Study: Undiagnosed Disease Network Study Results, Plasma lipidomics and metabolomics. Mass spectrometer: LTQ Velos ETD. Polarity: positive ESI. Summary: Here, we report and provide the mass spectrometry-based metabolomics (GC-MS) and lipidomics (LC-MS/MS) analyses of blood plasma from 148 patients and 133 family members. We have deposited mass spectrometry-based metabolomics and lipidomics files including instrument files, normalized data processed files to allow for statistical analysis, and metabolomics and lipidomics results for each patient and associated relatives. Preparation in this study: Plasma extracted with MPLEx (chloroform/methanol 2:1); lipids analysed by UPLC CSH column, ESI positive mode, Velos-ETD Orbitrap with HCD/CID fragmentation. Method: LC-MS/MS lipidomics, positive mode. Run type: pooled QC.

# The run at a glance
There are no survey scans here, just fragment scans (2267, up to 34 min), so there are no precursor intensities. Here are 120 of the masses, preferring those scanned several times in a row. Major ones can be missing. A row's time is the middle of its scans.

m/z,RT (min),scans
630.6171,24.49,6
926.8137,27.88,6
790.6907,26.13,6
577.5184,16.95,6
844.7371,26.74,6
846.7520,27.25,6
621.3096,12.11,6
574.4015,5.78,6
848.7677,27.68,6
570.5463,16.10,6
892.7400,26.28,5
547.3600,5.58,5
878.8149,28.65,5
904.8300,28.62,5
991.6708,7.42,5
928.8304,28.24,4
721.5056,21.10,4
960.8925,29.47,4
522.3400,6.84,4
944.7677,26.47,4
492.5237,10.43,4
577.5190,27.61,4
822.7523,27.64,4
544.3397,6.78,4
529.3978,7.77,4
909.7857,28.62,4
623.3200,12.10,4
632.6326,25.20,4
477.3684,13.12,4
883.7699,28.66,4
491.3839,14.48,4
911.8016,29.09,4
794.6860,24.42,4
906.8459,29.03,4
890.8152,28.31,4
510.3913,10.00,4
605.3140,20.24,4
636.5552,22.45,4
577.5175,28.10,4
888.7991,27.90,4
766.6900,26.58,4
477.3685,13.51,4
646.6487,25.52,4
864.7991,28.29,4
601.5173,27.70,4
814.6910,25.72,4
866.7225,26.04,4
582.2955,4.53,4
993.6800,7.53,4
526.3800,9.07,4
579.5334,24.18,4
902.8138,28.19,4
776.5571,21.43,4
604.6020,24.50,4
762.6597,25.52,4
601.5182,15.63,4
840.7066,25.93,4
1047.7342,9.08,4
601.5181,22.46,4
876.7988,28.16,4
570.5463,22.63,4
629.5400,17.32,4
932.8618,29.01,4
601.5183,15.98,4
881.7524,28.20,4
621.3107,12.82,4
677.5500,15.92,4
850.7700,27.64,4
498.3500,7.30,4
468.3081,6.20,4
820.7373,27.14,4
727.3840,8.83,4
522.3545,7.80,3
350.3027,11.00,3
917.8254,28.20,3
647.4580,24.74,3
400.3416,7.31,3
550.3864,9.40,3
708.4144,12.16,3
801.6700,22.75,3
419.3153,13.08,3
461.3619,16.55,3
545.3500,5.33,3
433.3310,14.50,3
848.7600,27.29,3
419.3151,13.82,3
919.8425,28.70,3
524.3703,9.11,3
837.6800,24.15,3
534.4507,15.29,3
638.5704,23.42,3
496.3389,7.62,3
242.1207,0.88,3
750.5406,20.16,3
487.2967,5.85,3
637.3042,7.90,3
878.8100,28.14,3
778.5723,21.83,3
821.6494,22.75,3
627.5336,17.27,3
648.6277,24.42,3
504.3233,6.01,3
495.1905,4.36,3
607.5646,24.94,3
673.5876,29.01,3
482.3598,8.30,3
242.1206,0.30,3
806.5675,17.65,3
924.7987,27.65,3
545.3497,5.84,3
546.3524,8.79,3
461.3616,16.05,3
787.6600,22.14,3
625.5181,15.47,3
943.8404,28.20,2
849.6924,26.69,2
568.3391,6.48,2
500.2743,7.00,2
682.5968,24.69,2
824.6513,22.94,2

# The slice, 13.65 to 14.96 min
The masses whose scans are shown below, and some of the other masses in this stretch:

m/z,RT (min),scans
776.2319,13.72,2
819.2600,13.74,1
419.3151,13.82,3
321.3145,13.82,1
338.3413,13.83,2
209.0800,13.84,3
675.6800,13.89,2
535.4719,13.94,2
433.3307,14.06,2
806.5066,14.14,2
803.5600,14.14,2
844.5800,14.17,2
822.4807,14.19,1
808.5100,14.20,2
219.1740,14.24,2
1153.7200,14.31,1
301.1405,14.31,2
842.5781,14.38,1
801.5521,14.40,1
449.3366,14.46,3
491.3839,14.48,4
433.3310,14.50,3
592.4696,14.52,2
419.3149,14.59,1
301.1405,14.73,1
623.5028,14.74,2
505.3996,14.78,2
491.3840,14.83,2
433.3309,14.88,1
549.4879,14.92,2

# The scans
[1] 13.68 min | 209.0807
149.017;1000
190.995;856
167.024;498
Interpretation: Tentative composition C11H13O4+. A better scan would help confirm this. Some main peaks are unassigned, so the spectrum may be mixed.

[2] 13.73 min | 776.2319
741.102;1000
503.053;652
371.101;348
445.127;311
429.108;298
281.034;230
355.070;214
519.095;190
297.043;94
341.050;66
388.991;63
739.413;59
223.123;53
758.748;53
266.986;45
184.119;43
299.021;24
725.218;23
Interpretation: Likely siloxane background ion. A better scan would help confirm this.

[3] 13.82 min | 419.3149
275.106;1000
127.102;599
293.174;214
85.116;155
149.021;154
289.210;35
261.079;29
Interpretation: Ion formula C26H43O4+; adduct and structure open. A better scan would help confirm this. Some main peaks are unassigned, so the spectrum may be mixed.

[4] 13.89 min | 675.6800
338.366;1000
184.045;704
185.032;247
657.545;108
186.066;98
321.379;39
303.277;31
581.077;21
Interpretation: Likely inorganic or metal-containing ion. A better scan would help confirm this.

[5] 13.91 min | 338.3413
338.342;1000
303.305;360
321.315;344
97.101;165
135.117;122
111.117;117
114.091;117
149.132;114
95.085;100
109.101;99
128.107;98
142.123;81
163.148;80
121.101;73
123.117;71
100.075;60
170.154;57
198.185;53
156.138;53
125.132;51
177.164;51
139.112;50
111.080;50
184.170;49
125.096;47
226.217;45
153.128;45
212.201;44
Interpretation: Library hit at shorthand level: FA 22:1 amide | C22H43NO | [M+H]+. Belongs to fatty acid amide.
Assigned peaks: 338.342 = C22H44NO+ (precursor); 321.315 = C22H41O+ loss of NH3; 303.305 = C22H39+ loss of H2O + NH3; 226.217 = C14H28NO+; 212.201 = C13H26NO+; 198.185 = C12H24NO+; 184.170 = C11H22NO+; 177.164 = C13H21+; 170.154 = C10H20NO+; 163.148 = C12H19+; 156.138 = C9H18NO+; 153.128 = C10H17O+; 149.132 = C11H17+; 142.123 = C8H16NO+; 139.112 = C9H15O+; 135.117 = C10H15+; 128.107 = C7H14NO+; 125.132 = C9H17+; 123.117 = C9H15+; 121.101 = C9H13+; 114.091 = C6H12NO+; 111.117 = C8H15+; 109.101 = C8H13+; 97.101 = C7H13+

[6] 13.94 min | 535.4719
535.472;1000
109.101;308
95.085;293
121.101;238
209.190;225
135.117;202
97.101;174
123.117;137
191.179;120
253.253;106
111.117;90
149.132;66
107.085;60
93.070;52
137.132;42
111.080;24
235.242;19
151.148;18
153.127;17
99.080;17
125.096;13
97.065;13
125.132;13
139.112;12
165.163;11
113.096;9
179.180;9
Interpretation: Ion formula C34H63O4+; adduct and structure open. Class: Glycerolipids.
Assigned peaks: 535.472 = C34H63O4+ (precursor); 253.253 = C17H33O+; 235.242 = C17H31+; 209.190 = C14H25O+; 191.179 = C14H23+; 153.127 = C10H17O+; 151.148 = C11H19+; 149.132 = C11H17+; 137.132 = C10H17+; 135.117 = C10H15+; 125.132 = C9H17+; 125.096 = C8H13O+; 123.117 = C9H15+; 121.101 = C9H13+; 111.117 = C8H15+; 111.080 = C7H11O+; 109.101 = C8H13+; 107.085 = C8H11+; 99.080 = C6H11O+; 97.101 = C7H13+; 97.065 = C6H9O+; 95.085 = C7H11+; 93.070 = C7H9+

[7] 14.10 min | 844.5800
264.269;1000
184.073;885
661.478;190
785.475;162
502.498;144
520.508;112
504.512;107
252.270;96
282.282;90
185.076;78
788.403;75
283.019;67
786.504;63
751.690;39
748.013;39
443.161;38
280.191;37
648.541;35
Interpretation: Formula only (level 4): ion C49H83NO8P+; adduct uncertain.
Assigned peaks: 786.504 = C45H73NO8P+ loss of C4H10; 661.478 = C36H70O8P+; 520.508 = C34H66NO2+; 504.512 = C34H66NO+; 502.498 = C34H64NO+; 264.269 = C18H34N+; 184.073 = C5H15NO4P+

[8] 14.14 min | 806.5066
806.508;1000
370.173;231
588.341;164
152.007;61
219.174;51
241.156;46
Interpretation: [M+Na]+ of C48H69N3O6; a weak lead is CC(C)Cc1cc(Cn2c(=O)n(Cc3cc(CC(C)C)c(O)c(C(C)(C)C)c3)c(=O)n(Cc3cc(CC(C)C)c(O)c(C(C)(C)C)c3)c2=O)cc(C(C)(C)C)c1O or something close to it. Class: Benzene and substituted derivatives.
Assigned peaks: 806.508 = C48H69N3NaO6+ (precursor); 370.173 = C18H25N3NaO4+; 241.156 = C15H22NaO+; 219.174 = C15H23O+; 152.007 = C3H3N3NaO3+

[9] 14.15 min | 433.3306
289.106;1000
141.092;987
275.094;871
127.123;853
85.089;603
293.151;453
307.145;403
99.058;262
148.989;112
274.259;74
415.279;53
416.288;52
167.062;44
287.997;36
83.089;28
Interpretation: Tentative composition C27H45O4+. A better scan would help confirm this. Some main peaks are unassigned, so the spectrum may be mixed.

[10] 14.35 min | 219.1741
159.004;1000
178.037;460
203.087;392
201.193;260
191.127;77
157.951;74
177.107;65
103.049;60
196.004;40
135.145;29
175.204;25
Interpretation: Tentative composition C15H23O+. A better scan would help confirm this. Some main peaks are unassigned, so the spectrum may be mixed.

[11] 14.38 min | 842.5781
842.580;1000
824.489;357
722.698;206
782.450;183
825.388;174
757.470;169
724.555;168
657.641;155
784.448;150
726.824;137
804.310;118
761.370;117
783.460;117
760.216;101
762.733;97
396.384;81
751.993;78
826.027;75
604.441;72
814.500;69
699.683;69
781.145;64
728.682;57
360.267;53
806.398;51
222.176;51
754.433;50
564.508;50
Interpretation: Tentative composition C50H76N5O6+. Another ion of the same compound would help confirm this. Some main peaks are unassigned, so the spectrum may be mixed.

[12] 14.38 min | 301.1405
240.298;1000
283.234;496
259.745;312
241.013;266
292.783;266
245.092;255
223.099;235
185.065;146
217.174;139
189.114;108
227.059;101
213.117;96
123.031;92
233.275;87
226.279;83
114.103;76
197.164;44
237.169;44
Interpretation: Tentative composition C16H22NaO4+. A better scan would help confirm this.

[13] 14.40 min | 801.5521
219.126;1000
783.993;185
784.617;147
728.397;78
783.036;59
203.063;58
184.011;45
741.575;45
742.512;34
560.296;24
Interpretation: [M+NH4]+ of C48H69N3O6; a weak lead is Irganox 3114, CC(C)(C)c1cc(Cn2c(=O)n(Cc3cc(C(C)(C)C)c(O)c(C(C)(C)C)c3)c(=O)n(Cc3cc(C(C)(C)C)c(O)c(C(C)(C)C)c3)c2=O)cc(C(C)(C)C)c1O or something close to it. A better scan would help confirm this.
Chance of each structure for C48H69N3O6 [M+NH4]+: Irganox 3114, CC(C)(C)c1cc(Cn2c(=O)n(Cc3cc(C(C)(C)C)c(O)c(C(C)(C)C)c3)c(=O)n(Cc3cc(C(C)(C)C)c(O)c(C(C)(C)C)c3)c2=O)cc(C(C)(C)C)c1O, p=0.31; none of these, p=0.69
Assigned peaks: 219.126 = C13H17NO2+•

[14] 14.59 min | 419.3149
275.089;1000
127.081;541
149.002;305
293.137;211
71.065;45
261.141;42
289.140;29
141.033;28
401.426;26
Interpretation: Ion formula C26H43O4+; adduct and structure open. A better scan would help confirm this. Some main peaks are unassigned, so the spectrum may be mixed.

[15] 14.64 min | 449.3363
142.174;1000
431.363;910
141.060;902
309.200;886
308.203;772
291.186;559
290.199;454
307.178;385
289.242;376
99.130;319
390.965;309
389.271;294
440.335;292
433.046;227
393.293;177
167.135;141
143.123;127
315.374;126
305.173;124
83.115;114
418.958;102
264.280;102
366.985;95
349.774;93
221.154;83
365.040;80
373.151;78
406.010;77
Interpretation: Tentative composition C26H45N2O4+. A better scan would help confirm this. Some main peaks are unassigned, so the spectrum may be mixed.

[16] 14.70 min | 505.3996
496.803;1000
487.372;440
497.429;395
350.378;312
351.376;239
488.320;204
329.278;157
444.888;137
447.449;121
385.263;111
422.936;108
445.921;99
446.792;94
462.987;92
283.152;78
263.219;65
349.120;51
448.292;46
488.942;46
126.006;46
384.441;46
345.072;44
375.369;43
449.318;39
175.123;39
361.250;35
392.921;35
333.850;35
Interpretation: Tentative composition C30H53N2O4+. A better scan would help confirm this. Some main peaks are unassigned, so the spectrum may be mixed.

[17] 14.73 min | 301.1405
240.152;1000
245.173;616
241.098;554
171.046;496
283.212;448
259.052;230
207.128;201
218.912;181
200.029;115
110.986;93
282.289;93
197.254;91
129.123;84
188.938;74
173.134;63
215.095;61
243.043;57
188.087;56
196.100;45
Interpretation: Ion formula C16H22NaO4+; adduct and structure open. Another ion of the same compound would help confirm this.

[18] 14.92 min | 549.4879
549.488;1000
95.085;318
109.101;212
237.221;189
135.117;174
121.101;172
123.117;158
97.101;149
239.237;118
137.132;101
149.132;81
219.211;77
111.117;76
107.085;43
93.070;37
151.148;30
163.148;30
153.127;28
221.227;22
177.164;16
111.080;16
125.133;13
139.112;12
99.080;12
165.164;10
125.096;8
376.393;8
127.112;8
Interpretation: C35H65O4+; most likely C35H66O5 as [M+H-H2O]+. No structure assigned. Class: Glycerolipids.
Assigned peaks: 549.488 = C35H65O4+ (precursor); 239.237 = C16H31O+; 237.221 = C16H29O+; 221.227 = C16H29+; 219.211 = C16H27+; 177.164 = C13H21+; 163.148 = C12H19+; 153.127 = C10H17O+; 151.148 = C11H19+; 149.132 = C11H17+; 137.132 = C10H17+; 135.117 = C10H15+; 125.133 = C9H17+; 123.117 = C9H15+; 121.101 = C9H13+; 111.117 = C8H15+; 111.080 = C7H11O+; 109.101 = C8H13+; 107.085 = C8H11+; 97.101 = C7H13+; 95.085 = C7H11+; 93.070 = C7H9+

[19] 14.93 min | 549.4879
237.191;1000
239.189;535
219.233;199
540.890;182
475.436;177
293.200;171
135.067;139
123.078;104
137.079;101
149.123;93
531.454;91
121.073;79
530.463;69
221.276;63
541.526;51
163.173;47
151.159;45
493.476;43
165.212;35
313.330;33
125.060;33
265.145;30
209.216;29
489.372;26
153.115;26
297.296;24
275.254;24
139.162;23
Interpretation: Ion formula C35H65O4+; adduct and structure open. A better scan would help confirm this. Some main peaks are unassigned, so the spectrum may be mixed.

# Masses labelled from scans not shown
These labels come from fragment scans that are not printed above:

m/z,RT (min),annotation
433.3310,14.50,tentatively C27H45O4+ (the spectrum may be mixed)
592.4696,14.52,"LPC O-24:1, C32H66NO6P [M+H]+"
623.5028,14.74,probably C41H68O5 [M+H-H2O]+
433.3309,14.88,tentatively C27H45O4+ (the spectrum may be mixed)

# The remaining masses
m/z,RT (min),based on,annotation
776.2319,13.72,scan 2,probably a siloxane background ion
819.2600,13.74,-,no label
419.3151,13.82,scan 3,probably C26H43O4+ (the spectrum may be mixed)
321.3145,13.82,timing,"probably [M+H-NH3]+ of the molecule that gives 338.3413 (putatively FA 22:1 amide), usually a lab contaminant"
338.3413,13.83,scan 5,"putatively FA 22:1 amide, C22H43NO [M+H]+, usually a lab contaminant"
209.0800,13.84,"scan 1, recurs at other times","tentatively C11H13O4+ (the spectrum may be mixed) (perhaps background, or a peak's tail)"
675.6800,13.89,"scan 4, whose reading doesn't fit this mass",no label
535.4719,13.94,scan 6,C34H63O4+
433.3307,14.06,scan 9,tentatively C27H45O4+ (the spectrum may be mixed)
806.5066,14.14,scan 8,"tentatively CC(C)Cc1cc(Cn2c(=O)n(Cc3cc(CC(C)C)c(O)c(C(C)(C)C)c3)c(=O)n(Cc3cc(CC(C)C)c(O)c(C(C)(C)C)c3)c2=O)cc(C(C)(C)C)c1O or an isomer, C48H69N3O6 [M+Na]+, usually a lab contaminant"
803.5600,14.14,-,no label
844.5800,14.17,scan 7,C49H83NO8P+
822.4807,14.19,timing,"probably [M+K]+ of the molecule that gives 806.5066 (C48H69N3O6), usually a lab contaminant"
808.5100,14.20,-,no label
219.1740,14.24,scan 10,tentatively C15H23O+ (the spectrum may be mixed)
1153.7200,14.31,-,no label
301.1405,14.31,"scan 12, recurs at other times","tentatively C16H22NaO4+ (perhaps background, or a peak's tail)"
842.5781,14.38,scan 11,tentatively C50H76N5O6+ (the spectrum may be mixed)
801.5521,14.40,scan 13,"tentatively Irganox 3114 or an isomer, C48H69N3O6 [M+NH4]+, usually a lab contaminant"
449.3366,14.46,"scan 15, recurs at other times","tentatively C26H45N2O4+ (the spectrum may be mixed) (perhaps background, or a peak's tail)"
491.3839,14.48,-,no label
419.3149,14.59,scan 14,probably C26H43O4+ (the spectrum may be mixed)
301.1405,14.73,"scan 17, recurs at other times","probably C16H22NaO4+ (perhaps background, or a peak's tail)"
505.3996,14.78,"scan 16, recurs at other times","tentatively C30H53N2O4+ (the spectrum may be mixed) (perhaps background, or a peak's tail)"
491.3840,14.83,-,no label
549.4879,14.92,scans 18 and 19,probably C35H66O5 [M+H-H2O]+

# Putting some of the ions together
- At 13.83 min, 2 masses probably come from one molecule, putatively FA 22:1 amide (C22H43NO), usually a lab contaminant: 338.3413 [M+H]+ and 321.3145 [M+H-NH3]+.
- At 14.14 min, 2 masses probably come from one molecule, tentatively CC(C)Cc1cc(Cn2c(=O)n(Cc3cc(CC(C)C)c(O)c(C(C)(C)C)c3)c(=O)n(Cc3cc(CC(C)C)c(O)c(C(C)(C)C)c3)c2=O)cc(C(C)(C)C)c1O or an isomer (C48H69N3O6), usually a lab contaminant: 806.5066 [M+Na]+ and 822.4807 [M+K]+.